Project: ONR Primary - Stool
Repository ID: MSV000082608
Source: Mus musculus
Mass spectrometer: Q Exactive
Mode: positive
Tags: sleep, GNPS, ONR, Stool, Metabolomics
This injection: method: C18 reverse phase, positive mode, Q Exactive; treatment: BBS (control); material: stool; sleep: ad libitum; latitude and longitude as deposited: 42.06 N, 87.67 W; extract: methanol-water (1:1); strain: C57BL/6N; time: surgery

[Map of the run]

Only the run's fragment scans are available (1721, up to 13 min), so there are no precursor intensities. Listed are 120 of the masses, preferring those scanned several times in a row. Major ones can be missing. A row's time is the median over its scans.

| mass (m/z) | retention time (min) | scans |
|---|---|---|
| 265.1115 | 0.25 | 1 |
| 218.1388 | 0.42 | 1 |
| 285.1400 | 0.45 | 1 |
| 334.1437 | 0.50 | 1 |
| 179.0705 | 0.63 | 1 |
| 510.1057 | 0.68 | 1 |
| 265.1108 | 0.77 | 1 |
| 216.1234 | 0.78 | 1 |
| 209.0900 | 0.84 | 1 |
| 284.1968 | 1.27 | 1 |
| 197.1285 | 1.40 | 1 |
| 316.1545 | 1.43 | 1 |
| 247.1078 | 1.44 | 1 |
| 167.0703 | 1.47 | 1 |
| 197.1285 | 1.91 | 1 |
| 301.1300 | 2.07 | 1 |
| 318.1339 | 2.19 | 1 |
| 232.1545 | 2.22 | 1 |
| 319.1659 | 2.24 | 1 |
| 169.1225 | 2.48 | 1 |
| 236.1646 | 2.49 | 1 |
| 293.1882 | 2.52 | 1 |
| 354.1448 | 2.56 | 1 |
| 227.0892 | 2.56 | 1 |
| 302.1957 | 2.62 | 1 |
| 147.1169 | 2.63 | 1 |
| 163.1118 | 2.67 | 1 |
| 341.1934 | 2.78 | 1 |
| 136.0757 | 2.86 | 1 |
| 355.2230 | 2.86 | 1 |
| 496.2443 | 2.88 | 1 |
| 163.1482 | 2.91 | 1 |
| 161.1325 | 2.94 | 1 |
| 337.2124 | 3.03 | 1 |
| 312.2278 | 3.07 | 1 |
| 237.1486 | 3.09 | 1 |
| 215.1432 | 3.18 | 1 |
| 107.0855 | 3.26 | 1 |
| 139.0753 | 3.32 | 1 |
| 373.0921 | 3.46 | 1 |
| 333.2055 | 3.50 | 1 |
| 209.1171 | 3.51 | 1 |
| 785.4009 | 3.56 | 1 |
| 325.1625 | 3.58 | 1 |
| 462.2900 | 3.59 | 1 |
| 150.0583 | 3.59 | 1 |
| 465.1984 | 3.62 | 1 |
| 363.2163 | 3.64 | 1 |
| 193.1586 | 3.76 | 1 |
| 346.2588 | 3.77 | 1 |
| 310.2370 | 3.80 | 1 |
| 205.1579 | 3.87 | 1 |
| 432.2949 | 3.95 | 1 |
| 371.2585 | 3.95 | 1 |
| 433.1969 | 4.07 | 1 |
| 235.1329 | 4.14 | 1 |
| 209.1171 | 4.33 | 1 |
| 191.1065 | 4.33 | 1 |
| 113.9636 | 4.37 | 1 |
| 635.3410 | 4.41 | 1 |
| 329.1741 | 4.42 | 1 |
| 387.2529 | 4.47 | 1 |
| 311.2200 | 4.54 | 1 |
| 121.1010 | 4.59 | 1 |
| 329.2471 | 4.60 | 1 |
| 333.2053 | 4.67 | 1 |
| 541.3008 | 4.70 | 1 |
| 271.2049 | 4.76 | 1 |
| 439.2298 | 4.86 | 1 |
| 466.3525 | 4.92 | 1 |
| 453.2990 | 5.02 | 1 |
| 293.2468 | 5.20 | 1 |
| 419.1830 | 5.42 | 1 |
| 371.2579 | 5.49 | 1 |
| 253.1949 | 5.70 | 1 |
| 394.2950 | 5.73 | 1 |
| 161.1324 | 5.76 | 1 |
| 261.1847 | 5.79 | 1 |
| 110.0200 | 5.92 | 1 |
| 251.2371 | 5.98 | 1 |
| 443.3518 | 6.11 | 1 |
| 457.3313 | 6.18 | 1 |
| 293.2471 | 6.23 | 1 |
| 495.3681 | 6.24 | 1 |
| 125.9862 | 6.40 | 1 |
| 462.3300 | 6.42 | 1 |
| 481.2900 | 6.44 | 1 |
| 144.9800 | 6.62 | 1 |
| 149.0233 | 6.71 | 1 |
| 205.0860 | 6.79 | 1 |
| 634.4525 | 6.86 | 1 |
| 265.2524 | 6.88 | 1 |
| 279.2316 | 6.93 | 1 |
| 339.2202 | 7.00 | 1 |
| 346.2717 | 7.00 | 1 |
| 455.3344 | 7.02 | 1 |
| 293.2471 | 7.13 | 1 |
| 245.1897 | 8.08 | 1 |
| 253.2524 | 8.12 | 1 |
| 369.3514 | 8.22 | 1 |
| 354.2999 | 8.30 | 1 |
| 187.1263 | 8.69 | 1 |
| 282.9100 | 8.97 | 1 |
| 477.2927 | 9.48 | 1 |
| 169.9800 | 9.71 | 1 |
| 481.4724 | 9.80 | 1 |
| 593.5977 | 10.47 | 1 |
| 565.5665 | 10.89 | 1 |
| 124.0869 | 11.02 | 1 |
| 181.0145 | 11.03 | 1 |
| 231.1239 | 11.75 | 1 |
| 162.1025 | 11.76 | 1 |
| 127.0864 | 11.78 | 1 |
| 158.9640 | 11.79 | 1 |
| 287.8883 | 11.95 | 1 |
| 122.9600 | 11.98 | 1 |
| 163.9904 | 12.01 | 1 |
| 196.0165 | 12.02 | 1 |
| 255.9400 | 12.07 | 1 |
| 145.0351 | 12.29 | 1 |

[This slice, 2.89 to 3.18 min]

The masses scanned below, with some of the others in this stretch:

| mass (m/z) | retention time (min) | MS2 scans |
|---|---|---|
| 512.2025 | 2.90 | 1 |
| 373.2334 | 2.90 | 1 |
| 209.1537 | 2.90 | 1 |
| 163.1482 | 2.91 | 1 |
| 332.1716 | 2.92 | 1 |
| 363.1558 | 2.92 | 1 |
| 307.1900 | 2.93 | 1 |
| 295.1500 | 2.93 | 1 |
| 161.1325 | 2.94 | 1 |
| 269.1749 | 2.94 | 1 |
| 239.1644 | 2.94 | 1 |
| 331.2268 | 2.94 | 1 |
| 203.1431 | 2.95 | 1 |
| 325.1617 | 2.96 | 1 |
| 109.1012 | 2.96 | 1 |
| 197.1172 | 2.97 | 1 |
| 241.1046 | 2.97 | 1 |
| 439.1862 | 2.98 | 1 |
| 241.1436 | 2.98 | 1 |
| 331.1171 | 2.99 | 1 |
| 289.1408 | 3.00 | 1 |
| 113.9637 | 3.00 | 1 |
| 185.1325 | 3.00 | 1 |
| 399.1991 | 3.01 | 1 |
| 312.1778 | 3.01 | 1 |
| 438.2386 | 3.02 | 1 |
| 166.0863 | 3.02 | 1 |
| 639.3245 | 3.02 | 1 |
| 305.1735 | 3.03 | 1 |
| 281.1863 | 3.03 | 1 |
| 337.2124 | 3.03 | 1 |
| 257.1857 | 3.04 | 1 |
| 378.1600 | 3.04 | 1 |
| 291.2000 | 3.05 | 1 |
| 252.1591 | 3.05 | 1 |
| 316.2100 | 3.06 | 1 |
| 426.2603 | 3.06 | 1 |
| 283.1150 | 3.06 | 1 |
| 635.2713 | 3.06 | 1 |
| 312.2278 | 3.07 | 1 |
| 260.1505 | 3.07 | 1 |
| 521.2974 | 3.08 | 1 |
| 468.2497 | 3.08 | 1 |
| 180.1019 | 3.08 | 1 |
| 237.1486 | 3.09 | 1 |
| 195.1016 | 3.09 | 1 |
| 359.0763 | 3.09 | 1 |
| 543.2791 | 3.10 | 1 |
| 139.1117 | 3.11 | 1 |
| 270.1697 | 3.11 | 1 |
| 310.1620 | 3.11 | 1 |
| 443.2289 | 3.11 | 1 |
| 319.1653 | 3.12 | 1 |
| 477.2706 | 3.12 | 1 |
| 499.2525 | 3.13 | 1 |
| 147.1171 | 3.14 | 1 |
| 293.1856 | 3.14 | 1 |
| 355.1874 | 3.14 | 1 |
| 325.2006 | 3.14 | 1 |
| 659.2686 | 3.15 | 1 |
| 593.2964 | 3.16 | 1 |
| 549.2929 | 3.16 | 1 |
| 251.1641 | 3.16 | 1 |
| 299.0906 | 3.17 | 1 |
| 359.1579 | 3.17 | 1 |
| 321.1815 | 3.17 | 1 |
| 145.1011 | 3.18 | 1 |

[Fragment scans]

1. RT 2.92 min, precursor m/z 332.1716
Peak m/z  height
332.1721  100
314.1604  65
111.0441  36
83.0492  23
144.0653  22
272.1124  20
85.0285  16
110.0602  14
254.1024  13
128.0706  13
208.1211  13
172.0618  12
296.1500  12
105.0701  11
Losses from the precursor: H2O to 314.1604, 2 H2O to 296.1500. Formula candidates: C16H22N5O3+ 0.71. Top candidate: [M+H]+ of C16H21N5O3. Assuming C16H22N5O3+: fragment formulas: 314.1604 C16H20N5O2+, 296.1500 C16H18N5O+, 172.0618 C8H6N5+, 144.0653 C6H10NO3+, 128.0706 C6H10NO2+, 111.0441 C6H7O2+, 110.0602 C6H8NO+, 105.0701 C8H9+, 85.0285 C4H5O2+, 83.0492 C5H7O+. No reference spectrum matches.

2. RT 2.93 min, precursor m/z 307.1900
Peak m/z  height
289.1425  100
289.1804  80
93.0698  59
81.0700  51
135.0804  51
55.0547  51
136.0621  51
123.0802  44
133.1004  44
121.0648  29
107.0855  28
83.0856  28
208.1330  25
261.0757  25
Losses from the precursor: H2O to 289.1804. Low-mass fragments fit 135.0804 C9H11O+, 123.0802 C8H11O+, 121.0648 C8H9O+, 107.0855 C8H11+, 93.0698 C7H9+, 83.0856 C6H11+, 81.0700 C6H9+, 55.0547 C4H7+. No confident formula. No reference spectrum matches.

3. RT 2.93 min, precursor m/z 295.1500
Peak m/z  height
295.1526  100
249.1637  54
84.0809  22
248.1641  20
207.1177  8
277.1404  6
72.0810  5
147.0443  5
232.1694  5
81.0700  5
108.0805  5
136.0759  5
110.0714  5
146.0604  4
Losses from the precursor: H2O to 277.1404. Low-mass fragments fit 110.0714 C5H8N3+, 84.0809 C5H10N+, 81.0700 C6H9+, 72.0810 C4H10N+. No confident formula. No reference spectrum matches.

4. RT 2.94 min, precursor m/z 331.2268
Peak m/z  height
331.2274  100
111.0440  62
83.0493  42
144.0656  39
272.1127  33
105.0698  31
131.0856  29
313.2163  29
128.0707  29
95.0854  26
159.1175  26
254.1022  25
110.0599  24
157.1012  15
Losses from the precursor: H2O to 313.2163. Low-mass fragments fit 157.1012 C12H13+, 131.0856 C10H11+, 128.0707 C6H10NO2+, 111.0440 C6H7O2+, 110.0599 C6H8NO+, 105.0698 C8H9+, 95.0854 C7H11+, 83.0493 C5H7O+. No confident formula. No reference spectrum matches.

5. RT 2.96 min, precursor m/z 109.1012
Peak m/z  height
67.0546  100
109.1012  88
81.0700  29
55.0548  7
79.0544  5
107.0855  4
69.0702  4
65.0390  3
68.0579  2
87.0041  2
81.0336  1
Ion formula C8H13+; adduct and structure open.
Peak assignments: 55.0548 = C4H7+ loss of C4H6 | 67.0546 = C5H7+ loss of C3H6 | 79.0544 = C6H7+ loss of C2H6 | 81.0700 = C6H9+ loss of C2H4 | 109.1012 = C8H13+ precursor

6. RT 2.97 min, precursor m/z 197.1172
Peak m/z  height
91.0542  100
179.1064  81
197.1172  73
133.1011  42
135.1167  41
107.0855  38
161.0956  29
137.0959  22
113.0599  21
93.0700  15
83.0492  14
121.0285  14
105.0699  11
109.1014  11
Formula C11H16O3, ion [M+H]+. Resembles Loliolide (CC1(C)CC(O)CC2(C)OC(=O)C=C12) but not peak for peak; possibly an isomer. Class: Organoheterocyclic compounds > Benzofurans.
Peak assignments: 83.0492 = C5H7O+ loss of C6H10O2 | 91.0542 = C7H7+ loss of C4H10O3 | 93.0700 = C7H9+ loss of C4H8O3 | 105.0699 = C8H9+ loss of C3H8O3 | 107.0855 = C8H11+ loss of C3H6O3 | 109.1014 = C8H13+ loss of C3H4O3 | 113.0599 = C6H9O2+ loss of C5H8O | 133.1011 = C10H13+ loss of CH2O2 + H2O | 135.1167 = C10H15+ loss of CH2O3 | 137.0959 = C9H13O+ loss of C2H4O2 | 161.0956 = C11H13O+ loss of 2 H2O | 179.1064 = C11H15O2+ loss of H2O | 197.1172 = C11H17O3+ precursor

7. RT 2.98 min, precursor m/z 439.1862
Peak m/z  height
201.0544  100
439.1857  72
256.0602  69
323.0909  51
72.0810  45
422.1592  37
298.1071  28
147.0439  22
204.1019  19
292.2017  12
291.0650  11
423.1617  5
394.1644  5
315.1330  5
Best ion formula, uncertain: C24H27N2O6+.
Peak assignments: 72.0810 = C4H10N+ | 147.0439 = C9H7O2+ | 201.0544 = C12H9O3+ | 204.1019 = C12H14NO2+ | 256.0602 = C14H10NO4+ loss of C10H17NO2 | 291.0650 = C18H11O4+ loss of C6H16N2O2 | 298.1071 = C17H16NO4+ loss of C7H11NO2 | 315.1330 = C17H19N2O4+ loss of C7H8O2 | 323.0909 = C19H15O5+ loss of C5H12N2O | 394.1644 = C23H24NO5+ loss of CH3NO | 422.1592 = C24H24NO6+ loss of NH3 | 439.1857 = C24H27N2O6+ precursor

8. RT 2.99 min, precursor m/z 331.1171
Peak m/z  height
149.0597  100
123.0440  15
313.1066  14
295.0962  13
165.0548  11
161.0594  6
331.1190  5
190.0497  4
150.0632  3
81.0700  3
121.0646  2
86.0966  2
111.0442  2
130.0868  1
C18H19O6+; most likely C18H18O6 as [M+H]+. No structure assigned.
Structure candidates for C18H18O6 [M+H]+, most likely first: 3,4-bis[(3,4-dihydroxyphenyl)methyl]oxolan-2-one, O=C1OCC(Cc2ccc(O)c(O)c2)C1Cc1ccc(O)c(O)c1 0.13 | O=C1OCC(Cc2cc(O)cc(O)c2)C1Cc1cc(O)cc(O)c1 (in silico) 0.06 | other 0.81
Peak assignments: 123.0440 = C7H7O2+ | 149.0597 = C9H9O2+ loss of C9H10O4 | 161.0594 = C10H9O2+ loss of C8H10O4 | 165.0548 = C9H9O3+ loss of C9H10O3 | 295.0962 = C18H15O4+ loss of 2 H2O | 313.1066 = C18H17O5+ loss of H2O | 331.1190 = C18H19O6+ precursor

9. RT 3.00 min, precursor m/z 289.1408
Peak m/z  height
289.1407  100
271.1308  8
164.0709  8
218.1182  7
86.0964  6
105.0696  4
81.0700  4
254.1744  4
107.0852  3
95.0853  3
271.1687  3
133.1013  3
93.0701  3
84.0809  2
Formula only (level 4): C13H16N6O2, [M+H]+.
Peak assignments: 81.0700 = C6H9+ | 84.0809 = C5H10N+ | 86.0964 = C5H12N+ | 93.0701 = C7H9+ loss of C6H8N6O2 | 95.0853 = C7H11+ loss of C6H6N6O2 | 105.0696 = C8H9+ loss of C5H8N6O2 | 107.0852 = C8H11+ loss of C5H6N6O2 | 164.0709 = C9H10NO2+ loss of C4H7N5 | 271.1308 = C13H15N6O+ loss of H2O | 289.1407 = C13H17N6O2+ precursor

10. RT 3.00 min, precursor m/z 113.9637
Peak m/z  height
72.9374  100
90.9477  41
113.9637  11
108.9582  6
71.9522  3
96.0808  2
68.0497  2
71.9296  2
Likely iron adduct ion: FeC2H4NO+.

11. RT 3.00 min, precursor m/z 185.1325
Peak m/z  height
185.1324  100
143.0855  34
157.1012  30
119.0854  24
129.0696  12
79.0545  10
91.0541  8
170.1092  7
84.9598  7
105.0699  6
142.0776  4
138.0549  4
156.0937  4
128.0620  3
Ion formula C14H17+; adduct and structure open.
Peak assignments: 79.0545 = C6H7+ loss of C8H10 | 91.0541 = C7H7+ loss of C7H10 | 105.0699 = C8H9+ loss of C6H8 | 119.0854 = C9H11+ loss of C5H6 | 129.0696 = C10H9+ loss of C4H8 | 142.0776 = C11H10+• | 143.0855 = C11H11+ loss of C3H6 | 156.0937 = C12H12+• | 157.1012 = C12H13+ loss of C2H4 | 170.1092 = C13H14+• | 185.1324 = C14H17+ precursor

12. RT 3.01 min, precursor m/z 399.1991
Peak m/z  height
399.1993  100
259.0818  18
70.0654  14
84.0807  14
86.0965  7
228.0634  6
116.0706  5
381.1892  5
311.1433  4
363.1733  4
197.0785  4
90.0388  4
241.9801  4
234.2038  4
Losses from the precursor: H2O to 381.1892. Low-mass fragments fit 116.0706 C5H10NO2+, 86.0965 C5H12N+, 84.0807 C5H10N+, 70.0654 C4H8N+. No confident formula. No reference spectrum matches.

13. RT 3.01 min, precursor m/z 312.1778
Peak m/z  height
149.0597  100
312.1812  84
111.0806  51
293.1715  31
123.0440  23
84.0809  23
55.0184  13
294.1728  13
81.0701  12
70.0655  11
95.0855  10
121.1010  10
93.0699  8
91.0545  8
Low-mass fragments fit 121.1010 C9H13+, 111.0806 C7H11O+, 95.0855 C7H11+, 93.0699 C7H9+, 91.0545 C7H7+, 84.0809 C5H10N+, 81.0701 C6H9+, 70.0655 C4H8N+, 55.0184 C3H3O+. No confident formula. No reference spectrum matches.

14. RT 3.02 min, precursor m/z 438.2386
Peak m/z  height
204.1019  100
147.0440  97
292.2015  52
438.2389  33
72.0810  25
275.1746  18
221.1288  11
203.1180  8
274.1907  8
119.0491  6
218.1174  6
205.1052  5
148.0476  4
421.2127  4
Neutral formula C25H31N3O4 ([M+H]+); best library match Dicoumaroyl Spermidine, SMILES O=C(C=Cc1ccc(O)cc1)NCCCCNCCCNC(=O)C=Cc1ccc(O)cc1.
Peak assignments: 72.0810 = C4H10N+ | 119.0491 = C8H7O+ (*C=Cc1ccc(O)cc1) | 147.0440 = C9H7O2+ coumaroyl acylium | 203.1180 = C12H15N2O+ | 204.1019 = C12H14NO2+ (*CCCNC(=O)C=Cc1ccc(O)cc1) | 221.1288 = C12H17N2O2+ (*NCCCNC(=O)C=Cc1ccc(O)cc1) | 274.1907 = C16H24N3O+ loss of C9H8O3 | 275.1746 = C16H23N2O2+ loss of C9H9NO2 | 292.2015 = C16H26N3O2+ loss of C9H6O2 | 421.2127 = C25H29N2O4+ loss of NH3 | 438.2389 = C25H32N3O4+ precursor

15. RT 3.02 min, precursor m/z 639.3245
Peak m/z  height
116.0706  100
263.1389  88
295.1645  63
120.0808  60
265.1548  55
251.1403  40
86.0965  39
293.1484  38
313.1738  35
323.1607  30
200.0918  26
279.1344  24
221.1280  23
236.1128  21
C30H47N4O11+; most likely C30H46N4O11 as [M+H]+. No structure assigned. Likely class: Carboxylic acids and derivatives.
Structure candidates for C30H46N4O11 [M+H]+, most likely first: CC(C)CC(NC(=O)C(NCC(=O)C(O)C(O)C(O)CO)C(C)O)C(=O)NC(Cc1ccccc1)C(=O)N1CCCC1C(=O)O (in silico) 0.18 | other 0.82
Peak assignments: 86.0965 = C5H12N+ | 116.0706 = C5H10NO2+ | 120.0808 = C8H10N+ | 200.0918 = C9H14NO4+ | 221.1280 = C12H17N2O2+ | 236.1128 = C9H18NO6+ | 263.1389 = C14H19N2O3+ | 265.1548 = C14H21N2O3+ | 279.1344 = C14H19N2O4+ | 293.1484 = C15H21N2O4+ | 295.1645 = C15H23N2O4+ | 323.1607 = C16H23N2O5+

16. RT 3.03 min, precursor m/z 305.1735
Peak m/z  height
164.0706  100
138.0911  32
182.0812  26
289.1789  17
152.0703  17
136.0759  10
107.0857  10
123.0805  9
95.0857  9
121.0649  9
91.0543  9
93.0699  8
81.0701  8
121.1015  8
Low-mass fragments fit 138.0911 C8H12NO+, 123.0805 C8H11O+, 121.1015 C9H13+, 121.0649 C8H9O+, 107.0857 C8H11+, 95.0857 C7H11+, 93.0699 C7H9+, 91.0543 C7H7+, 81.0701 C6H9+. No confident formula. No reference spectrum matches.

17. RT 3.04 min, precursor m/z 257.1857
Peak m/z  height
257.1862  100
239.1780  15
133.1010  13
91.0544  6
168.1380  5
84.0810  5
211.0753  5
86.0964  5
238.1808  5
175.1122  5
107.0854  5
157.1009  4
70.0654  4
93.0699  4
Best ion formula, uncertain: C13H25N2O3+. A better scan would help confirm this.
Peak assignments: 70.0654 = C4H8N+ loss of C9H17NO3 | 84.0810 = C5H10N+ loss of C8H15NO3 | 86.0964 = C5H12N+ loss of C8H13NO3 | 91.0544 = C7H7+ | 93.0699 = C7H9+ loss of C6H16N2O3 | 107.0854 = C8H11+ loss of C5H14N2O3 | 133.1010 = C10H13+ | 157.1009 = C12H13+ | 168.1380 = C10H18NO+ loss of C3H7NO2 | 175.1122 = C12H15O+ | 257.1862 = C13H25N2O3+ precursor

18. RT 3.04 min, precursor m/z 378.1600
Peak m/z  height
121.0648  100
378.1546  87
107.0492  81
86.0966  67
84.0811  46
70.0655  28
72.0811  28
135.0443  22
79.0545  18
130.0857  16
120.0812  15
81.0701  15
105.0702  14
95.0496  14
Formula candidates: C12H28NO12+ 0.76. Assuming C12H28NO12+: peaks explained: 135.0443 C8H7O2+, 121.0648 C8H9O+, 107.0492 C7H7O+, 105.0702 C8H9+, 95.0496 C6H7O+, 81.0701 C6H9+, 79.0545 C6H7+. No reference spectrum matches.

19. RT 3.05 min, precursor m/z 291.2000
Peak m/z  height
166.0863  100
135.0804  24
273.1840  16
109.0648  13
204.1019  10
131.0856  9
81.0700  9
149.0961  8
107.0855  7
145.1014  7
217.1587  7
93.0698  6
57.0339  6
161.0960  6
Low-mass fragments fit 81.0700 C6H9+, 57.0339 C3H5O+. No confident formula. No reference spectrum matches.

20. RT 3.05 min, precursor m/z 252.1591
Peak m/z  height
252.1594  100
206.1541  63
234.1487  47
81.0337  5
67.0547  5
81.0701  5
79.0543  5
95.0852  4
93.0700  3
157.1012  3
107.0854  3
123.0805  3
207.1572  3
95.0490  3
Ion formula C14H22NO3+; adduct and structure open.
Peak assignments: 67.0547 = C5H7+ loss of C9H15NO3 | 79.0543 = C6H7+ loss of C8H15NO3 | 81.0337 = C5H5O+ loss of C9H17NO2 | 81.0701 = C6H9+ loss of C8H13NO3 | 93.0700 = C7H9+ loss of C7H13NO3 | 95.0490 = C6H7O+ loss of C8H15NO2 | 95.0852 = C7H11+ loss of C7H11NO3 | 107.0854 = C8H11+ loss of C6H11NO3 | 123.0805 = C8H11O+ loss of C6H11NO2 | 157.1012 = C12H13+ | 206.1541 = C13H20NO+ loss of CH2O2 | 234.1487 = C14H20NO2+ loss of H2O | 252.1594 = C14H22NO3+ precursor

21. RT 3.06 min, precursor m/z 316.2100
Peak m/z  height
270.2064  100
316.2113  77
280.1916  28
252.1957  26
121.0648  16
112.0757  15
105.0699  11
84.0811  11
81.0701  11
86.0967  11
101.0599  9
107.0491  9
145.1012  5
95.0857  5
C16H30NO5+; most likely C16H29NO5 as [M+H]+. No structure assigned.
Peak assignments: 81.0701 = C6H9+ | 84.0811 = C5H10N+ | 86.0967 = C5H12N+ | 95.0857 = C7H11+ | 101.0599 = C5H9O2+ | 105.0699 = C8H9+ | 107.0491 = C7H7O+ | 112.0757 = C6H10NO+ | 121.0648 = C8H9O+ | 145.1012 = C11H13+ | 252.1957 = C15H26NO2+ loss of CH2O2 + H2O | 270.2064 = C15H28NO3+ loss of CH2O2 | 280.1916 = C16H26NO3+ loss of 2 H2O | 316.2113 = C16H30NO5+ precursor

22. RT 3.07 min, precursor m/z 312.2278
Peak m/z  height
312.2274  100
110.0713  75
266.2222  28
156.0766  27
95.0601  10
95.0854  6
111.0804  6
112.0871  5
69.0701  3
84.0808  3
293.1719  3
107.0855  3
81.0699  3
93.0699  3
Level 3: related to the [M+H]+ ion of a known compound, CCCCCCCCCCC(=O)NC(Cc1c[nH]cn1)C(=O)O, with -C (-12.0000 Da). 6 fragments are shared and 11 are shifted. That gives C16H29N3O3 ([M+H]+). The link is tentative.
Peak assignments: 69.0701 = C5H9+ | 81.0699 = C6H9+ | 84.0808 = C5H10N+ | 93.0699 = C7H9+ | 95.0601 = C5H7N2+ | 95.0854 = C7H11+ | 107.0855 = C8H11+ | 110.0713 = C5H8N3+ | 156.0766 = C6H10N3O2+ loss of C10H20O | 266.2222 = C15H28N3O+ loss of CH2O2 | 312.2274 = C16H30N3O3+ precursor

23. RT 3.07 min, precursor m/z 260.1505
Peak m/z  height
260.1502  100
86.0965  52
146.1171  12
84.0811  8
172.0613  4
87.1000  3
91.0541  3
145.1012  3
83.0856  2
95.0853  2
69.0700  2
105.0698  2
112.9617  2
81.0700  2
Low-mass fragments fit 86.0965 C5H12N+, 84.0811 C5H10N+. No confident formula. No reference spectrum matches.

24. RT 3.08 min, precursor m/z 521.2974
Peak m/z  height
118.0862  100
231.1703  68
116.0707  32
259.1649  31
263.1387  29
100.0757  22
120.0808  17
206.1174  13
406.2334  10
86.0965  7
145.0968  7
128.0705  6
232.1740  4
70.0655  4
C26H41N4O7+; most likely C26H40N4O7 as [M+H]+. No structure assigned.
Peak assignments: 86.0965 = C5H12N+ | 100.0757 = C5H10NO+ | 116.0707 = C5H10NO2+ | 118.0862 = C5H12NO2+ | 120.0808 = C8H10N+ | 128.0705 = C6H10NO2+ | 145.0968 = C6H13N2O2+ | 206.1174 = C12H16NO2+ | 231.1703 = C11H23N2O3+ | 259.1649 = C12H23N2O4+ | 263.1387 = C14H19N2O3+ | 406.2334 = C21H32N3O5+ loss of C5H9NO2

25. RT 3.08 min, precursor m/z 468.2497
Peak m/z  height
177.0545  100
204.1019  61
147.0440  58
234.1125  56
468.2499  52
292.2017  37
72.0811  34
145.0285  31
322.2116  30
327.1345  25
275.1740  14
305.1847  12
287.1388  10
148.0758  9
C26H34N3O5+; most likely C26H33N3O5 as [M+H]+. No structure assigned.
Structure candidates for C26H33N3O5 [M+H]+, most likely first: COc1cc(C=CC(=O)NCCCN(CCCCN)C(=O)C=Cc2ccc(O)cc2)ccc1O 0.22 | COc1cc(C=CC(=O)N(CCCCN)CCCNC(=O)C=Cc2ccc(O)cc2)ccc1O 0.21 | COc1cc(C=CC(=O)N(CCCN)CCCCNC(=O)C=Cc2ccc(O)cc2)ccc1O 0.05 | COc1cc(C=CC(=O)NCCCCNCCCNC(=O)C=Cc2ccc(O)cc2)ccc1O 0.03 | other 0.49
Peak assignments: 72.0811 = C4H10N+ | 145.0285 = C9H5O2+ | 147.0440 = C9H7O2+ | 148.0758 = C9H10NO+ | 177.0545 = C10H9O3+ | 204.1019 = C12H14NO2+ | 234.1125 = C13H16NO3+ | 287.1388 = C16H19N2O3+ loss of C10H15NO2 | 292.2017 = C16H26N3O2+ loss of C10H8O3 | 322.2116 = C17H28N3O3+ loss of C9H6O2 | 327.1345 = C18H19N2O4+ loss of C8H15NO | 468.2499 = C26H34N3O5+ precursor

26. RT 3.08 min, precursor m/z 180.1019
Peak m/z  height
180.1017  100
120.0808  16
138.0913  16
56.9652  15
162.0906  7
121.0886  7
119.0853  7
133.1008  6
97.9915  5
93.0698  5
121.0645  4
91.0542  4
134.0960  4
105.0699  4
Ion formula C10H14NO2+; adduct and structure open. May be an in-source fragment.
Peak assignments: 91.0542 = C7H7+ loss of C3H7NO2 | 93.0698 = C7H9+ loss of C3H5NO2 | 105.0699 = C8H9+ loss of C2H5NO2 | 119.0853 = C9H11+ loss of CH3NO2 | 120.0808 = C8H10N+ loss of C2H4O2 | 121.0645 = C8H9O+ loss of C2H5NO | 121.0886 = C8H11N+• | 134.0960 = C9H12N+ loss of CH2O2 | 138.0913 = C8H12NO+ loss of C2H2O | 162.0906 = C10H12NO+ loss of H2O | 180.1017 = C10H14NO2+ precursor

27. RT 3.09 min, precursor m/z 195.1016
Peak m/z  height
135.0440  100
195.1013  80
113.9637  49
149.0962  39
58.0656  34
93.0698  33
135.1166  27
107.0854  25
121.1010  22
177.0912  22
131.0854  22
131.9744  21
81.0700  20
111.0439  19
Ion formula C11H15O3+; adduct and structure open.
Peak assignments: 81.0700 = C6H9+ loss of C5H6O3 | 93.0698 = C7H9+ loss of C4H6O3 | 107.0854 = C8H11+ loss of C3H4O3 | 111.0439 = C6H7O2+ loss of C5H8O | 121.1010 = C9H13+ loss of C2H2O3 | 131.0854 = C10H11+ loss of CH2O2 + H2O | 135.0440 = C8H7O2+ loss of C3H8O | 149.0962 = C10H13O+ loss of CH2O2 | 177.0912 = C11H13O2+ loss of H2O | 195.1013 = C11H15O3+ precursor

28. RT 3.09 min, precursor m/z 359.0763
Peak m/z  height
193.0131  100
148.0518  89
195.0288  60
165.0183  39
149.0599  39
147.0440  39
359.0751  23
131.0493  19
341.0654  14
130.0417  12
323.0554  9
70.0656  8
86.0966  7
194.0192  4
C18H15O8+; most likely C18H14O8 as [M+H]+. No structure assigned. Likely class: Coumarinolignans.
Structure candidates for C18H14O8 [M+H]+, most likely first: O=c1ccc2cc3c(c(O)c2o1)OC(CO)C(c1ccc(O)c(O)c1)O3 (in silico) 0.06 | O=c1ccc2cc(O)c3c(c2o1)OC(CO)C(c1ccc(O)c(O)c1)O3 (in silico) 0.06 | other 0.88
Peak assignments: 130.0417 = C9H6O+• | 131.0493 = C9H7O+ | 147.0440 = C9H7O2+ | 148.0518 = C9H8O2+• | 149.0599 = C9H9O2+ | 165.0183 = C8H5O4+ loss of C10H10O4 | 193.0131 = C9H5O5+ loss of C9H10O3 | 195.0288 = C9H7O5+ loss of C9H8O3 | 323.0554 = C18H11O6+ loss of 2 H2O | 341.0654 = C18H13O7+ loss of H2O | 359.0751 = C18H15O8+ precursor

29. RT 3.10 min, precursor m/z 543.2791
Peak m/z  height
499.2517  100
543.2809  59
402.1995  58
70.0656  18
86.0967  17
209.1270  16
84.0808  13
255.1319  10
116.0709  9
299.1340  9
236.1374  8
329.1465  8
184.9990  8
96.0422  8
Appears at about the same time as scan 24, and the two masses fit one molecule, C26H40N4O7, as [M+H]+ there and [M+Na]+ here. So this ion is probably C26H40N4NaO7+.
Peak assignments: 70.0656 = C4H8N+ | 84.0808 = C5H10N+ | 86.0967 = C5H12N+ | 96.0422 = C3H7NNaO+ | 116.0709 = C5H10NO2+ | 209.1270 = C9H18N2NaO2+ | 236.1374 = C10H19N3NaO2+ | 255.1319 = C10H20N2NaO4+ | 402.1995 = C19H29N3NaO5+ loss of C7H11NO2 | 499.2517 = C24H36N4NaO6+ loss of C2H4O | 543.2809 = C26H40N4NaO7+ precursor

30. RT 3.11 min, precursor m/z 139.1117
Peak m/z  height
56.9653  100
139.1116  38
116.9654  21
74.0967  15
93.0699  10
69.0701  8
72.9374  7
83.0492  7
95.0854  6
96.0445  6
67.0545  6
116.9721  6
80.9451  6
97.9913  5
Ion formula C9H15O+; adduct and structure open. Some main peaks are unassigned, so the spectrum may be mixed.

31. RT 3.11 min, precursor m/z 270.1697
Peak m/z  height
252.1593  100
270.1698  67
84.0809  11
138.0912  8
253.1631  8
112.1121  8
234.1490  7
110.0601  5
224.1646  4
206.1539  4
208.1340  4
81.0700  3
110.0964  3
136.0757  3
Ion formula C14H24NO4+; adduct and structure open.
Structure candidates for C14H23NO4 [M+H]+, most likely first: O=C(O)CCCCCCCC(=O)C=CC=NCCO 0.14 | CCCCCCCC(O)=C1C(=O)C(CCO)N=C1O (in silico) 0.03 | other 0.83
Peak assignments: 84.0809 = C5H10N+ loss of C9H14O4 | 110.0601 = C6H8NO+ loss of C8H16O3 | 112.1121 = C7H14N+ loss of C7H10O4 | 138.0912 = C8H12NO+ loss of C6H12O3 | 224.1646 = C13H22NO2+ loss of CH2O2 | 234.1490 = C14H20NO2+ loss of 2 H2O | 252.1593 = C14H22NO3+ loss of H2O | 270.1698 = C14H24NO4+ precursor

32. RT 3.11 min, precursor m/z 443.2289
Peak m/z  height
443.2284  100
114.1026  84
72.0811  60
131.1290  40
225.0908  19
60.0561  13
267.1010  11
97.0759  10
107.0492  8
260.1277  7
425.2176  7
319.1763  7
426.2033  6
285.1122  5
C23H31N4O5+; most likely C23H30N4O5 as [M+H]+. No structure assigned.
Peak assignments: 72.0811 = C4H10N+ | 97.0759 = C5H9N2+ | 107.0492 = C7H7O+ | 114.1026 = C5H12N3+ | 131.1290 = C5H15N4+ | 225.0908 = C15H13O2+ | 260.1277 = C15H18NO3+ loss of C8H13N3O2 | 267.1010 = C17H15O3+ loss of C6H16N4O2 | 285.1122 = C17H17O4+ loss of C6H14N4O | 319.1763 = C16H23N4O3+ loss of C7H8O2 | 425.2176 = C23H29N4O4+ loss of H2O | 426.2033 = C23H28N3O5+ loss of NH3 | 443.2284 = C23H31N4O5+ precursor

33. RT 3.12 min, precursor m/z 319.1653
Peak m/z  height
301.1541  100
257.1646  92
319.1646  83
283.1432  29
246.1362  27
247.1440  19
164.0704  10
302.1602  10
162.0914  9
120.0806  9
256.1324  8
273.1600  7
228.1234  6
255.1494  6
C17H23N2O4+; most likely C17H22N2O4 as [M+H]+. No structure assigned.
Peak assignments: 120.0806 = C8H10N+ loss of C9H13NO4 | 162.0914 = C10H12NO+ loss of C7H11NO3 | 164.0704 = C9H10NO2+ loss of C8H13NO2 | 228.1234 = C11H18NO4+ loss of C6H5N | 246.1362 = C14H18N2O2+• | 247.1440 = C14H19N2O2+ loss of C3H4O2 | 255.1494 = C16H19N2O+ loss of CH2O2 + H2O | 256.1324 = C16H18NO2+ loss of CH5NO2 | 257.1646 = C16H21N2O+ loss of CH2O3 | 273.1600 = C16H21N2O2+ loss of CH2O2 | 283.1432 = C17H19N2O2+ loss of 2 H2O | 301.1541 = C17H21N2O3+ loss of H2O | 319.1646 = C17H23N2O4+ precursor

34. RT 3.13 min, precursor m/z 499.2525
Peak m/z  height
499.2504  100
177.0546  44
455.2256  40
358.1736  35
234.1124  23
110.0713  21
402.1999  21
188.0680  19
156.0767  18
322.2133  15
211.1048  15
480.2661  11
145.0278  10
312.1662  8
C24H36N4NaO6+; most likely C24H36N4O6 as [M+Na]+. No structure assigned.
Peak assignments: 110.0713 = C5H8N3+ | 145.0278 = C9H5O2+ | 156.0767 = C6H10N3O2+ | 177.0546 = C10H9O3+ | 188.0680 = C9H11NNaO2+ | 211.1048 = C8H16N2NaO3+ | 234.1124 = C13H16NO3+ | 358.1736 = C17H25N3NaO4+ loss of C7H11NO2 | 402.1999 = C19H29N3NaO5+ loss of C5H7NO | 455.2256 = C22H32N4NaO5+ loss of C2H4O | 499.2504 = C24H36N4NaO6+ precursor

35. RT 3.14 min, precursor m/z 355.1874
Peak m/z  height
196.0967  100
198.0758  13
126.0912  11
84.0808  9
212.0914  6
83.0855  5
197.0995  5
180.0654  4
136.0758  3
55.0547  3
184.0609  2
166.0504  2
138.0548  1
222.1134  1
Best ion formula, uncertain: C20H28NaO4+. This ion alone may not settle the call. Some main peaks are unassigned, so the spectrum may be mixed.

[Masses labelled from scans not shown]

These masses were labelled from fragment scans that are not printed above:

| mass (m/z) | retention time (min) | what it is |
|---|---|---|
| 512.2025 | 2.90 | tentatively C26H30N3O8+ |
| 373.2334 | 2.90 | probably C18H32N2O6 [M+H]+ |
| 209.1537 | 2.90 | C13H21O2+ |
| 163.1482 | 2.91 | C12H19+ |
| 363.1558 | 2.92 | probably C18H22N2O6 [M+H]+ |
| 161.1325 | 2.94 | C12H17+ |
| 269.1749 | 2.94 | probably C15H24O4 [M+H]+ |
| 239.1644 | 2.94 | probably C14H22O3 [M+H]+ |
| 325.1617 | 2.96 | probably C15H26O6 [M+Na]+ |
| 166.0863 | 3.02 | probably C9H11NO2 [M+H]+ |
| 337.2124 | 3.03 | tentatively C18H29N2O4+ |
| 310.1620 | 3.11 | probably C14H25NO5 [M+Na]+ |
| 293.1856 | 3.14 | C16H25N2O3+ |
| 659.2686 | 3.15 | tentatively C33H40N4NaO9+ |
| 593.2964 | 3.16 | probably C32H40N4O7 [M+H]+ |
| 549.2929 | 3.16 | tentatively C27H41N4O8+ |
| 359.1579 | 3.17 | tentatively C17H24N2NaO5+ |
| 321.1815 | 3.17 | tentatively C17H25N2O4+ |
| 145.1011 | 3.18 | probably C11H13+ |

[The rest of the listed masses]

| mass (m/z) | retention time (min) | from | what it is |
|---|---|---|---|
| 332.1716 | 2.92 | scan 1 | no label |
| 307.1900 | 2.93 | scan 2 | no label |
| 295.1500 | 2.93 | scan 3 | no label |
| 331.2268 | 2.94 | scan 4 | no label |
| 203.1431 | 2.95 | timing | probably [M+H-2H2O]+ of the molecule that gives 239.1644 (C14H22O3) |
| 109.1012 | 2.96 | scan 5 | C8H13+ |
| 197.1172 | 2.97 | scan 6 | tentatively Loliolide or an isomer, C11H16O3 [M+H]+ |
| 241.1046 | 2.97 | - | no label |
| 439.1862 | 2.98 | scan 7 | tentatively C24H27N2O6+ |
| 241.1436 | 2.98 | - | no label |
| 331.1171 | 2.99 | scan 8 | probably C18H18O6 [M+H]+ |
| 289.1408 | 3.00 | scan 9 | probably C13H16N6O2 [M+H]+ |
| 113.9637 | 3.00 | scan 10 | probably an iron adduct ion |
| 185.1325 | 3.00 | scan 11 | C14H17+ |
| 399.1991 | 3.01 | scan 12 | no label |
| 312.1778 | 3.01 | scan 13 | no label |
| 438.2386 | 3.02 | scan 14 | putatively Dicoumaroyl Spermidine, C25H31N3O4 [M+H]+ |
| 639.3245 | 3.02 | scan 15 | probably C30H46N4O11 [M+H]+ |
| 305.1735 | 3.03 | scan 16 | no label |
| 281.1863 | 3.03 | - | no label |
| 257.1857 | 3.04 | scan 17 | tentatively C13H25N2O3+ |
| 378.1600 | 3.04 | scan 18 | no label |
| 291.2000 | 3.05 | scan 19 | no label |
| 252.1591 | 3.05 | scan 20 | C14H22NO3+ |
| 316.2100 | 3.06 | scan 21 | probably C16H29NO5 [M+H]+ |
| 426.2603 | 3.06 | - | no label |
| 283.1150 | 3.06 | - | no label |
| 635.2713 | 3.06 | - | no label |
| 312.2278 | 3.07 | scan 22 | probably C16H29N3O3 [M+H]+ |
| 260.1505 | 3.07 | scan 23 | no label |
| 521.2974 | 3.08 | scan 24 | probably C26H40N4O7 [M+H]+ |
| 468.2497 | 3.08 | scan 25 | probably C26H33N3O5 [M+H]+ |
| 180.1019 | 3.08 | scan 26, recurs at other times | C10H14NO2+ (perhaps background, or a peak's tail) |
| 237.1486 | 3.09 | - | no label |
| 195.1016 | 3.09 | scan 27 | C11H15O3+ |
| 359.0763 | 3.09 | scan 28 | probably C18H14O8 [M+H]+ |
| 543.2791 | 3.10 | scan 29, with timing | probably [M+Na]+ of the molecule that gives 521.2974 (C26H40N4O7) |
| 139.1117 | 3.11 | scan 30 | probably C9H15O+ (the spectrum may be mixed) |
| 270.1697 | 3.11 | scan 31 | C14H24NO4+ |
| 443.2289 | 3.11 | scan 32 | probably C23H30N4O5 [M+H]+ |
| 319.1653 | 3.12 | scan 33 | probably C17H22N2O4 [M+H]+ |
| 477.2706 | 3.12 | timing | probably [M+H]+ of the molecule that gives 499.2525 (C24H36N4O6) |
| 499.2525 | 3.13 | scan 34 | probably C24H36N4O6 [M+Na]+ |
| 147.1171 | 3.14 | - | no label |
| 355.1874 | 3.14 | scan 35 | tentatively C20H28NaO4+ (the spectrum may be mixed) |
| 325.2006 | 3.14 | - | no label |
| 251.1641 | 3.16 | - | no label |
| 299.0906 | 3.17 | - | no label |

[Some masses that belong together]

- At 2.94 min, 2 masses probably come from one molecule, C14H22O3: 239.1644 [M+H]+ and 203.1431 [M+H-2H2O]+.
- At 3.08 min, 2 masses probably come from one molecule, C26H40N4O7: 521.2974 [M+H]+ and 543.2791 [M+Na]+.
- At 3.13 min, 2 masses probably come from one molecule, C24H36N4O6: 499.2525 [M+Na]+ and 477.2706 [M+H]+.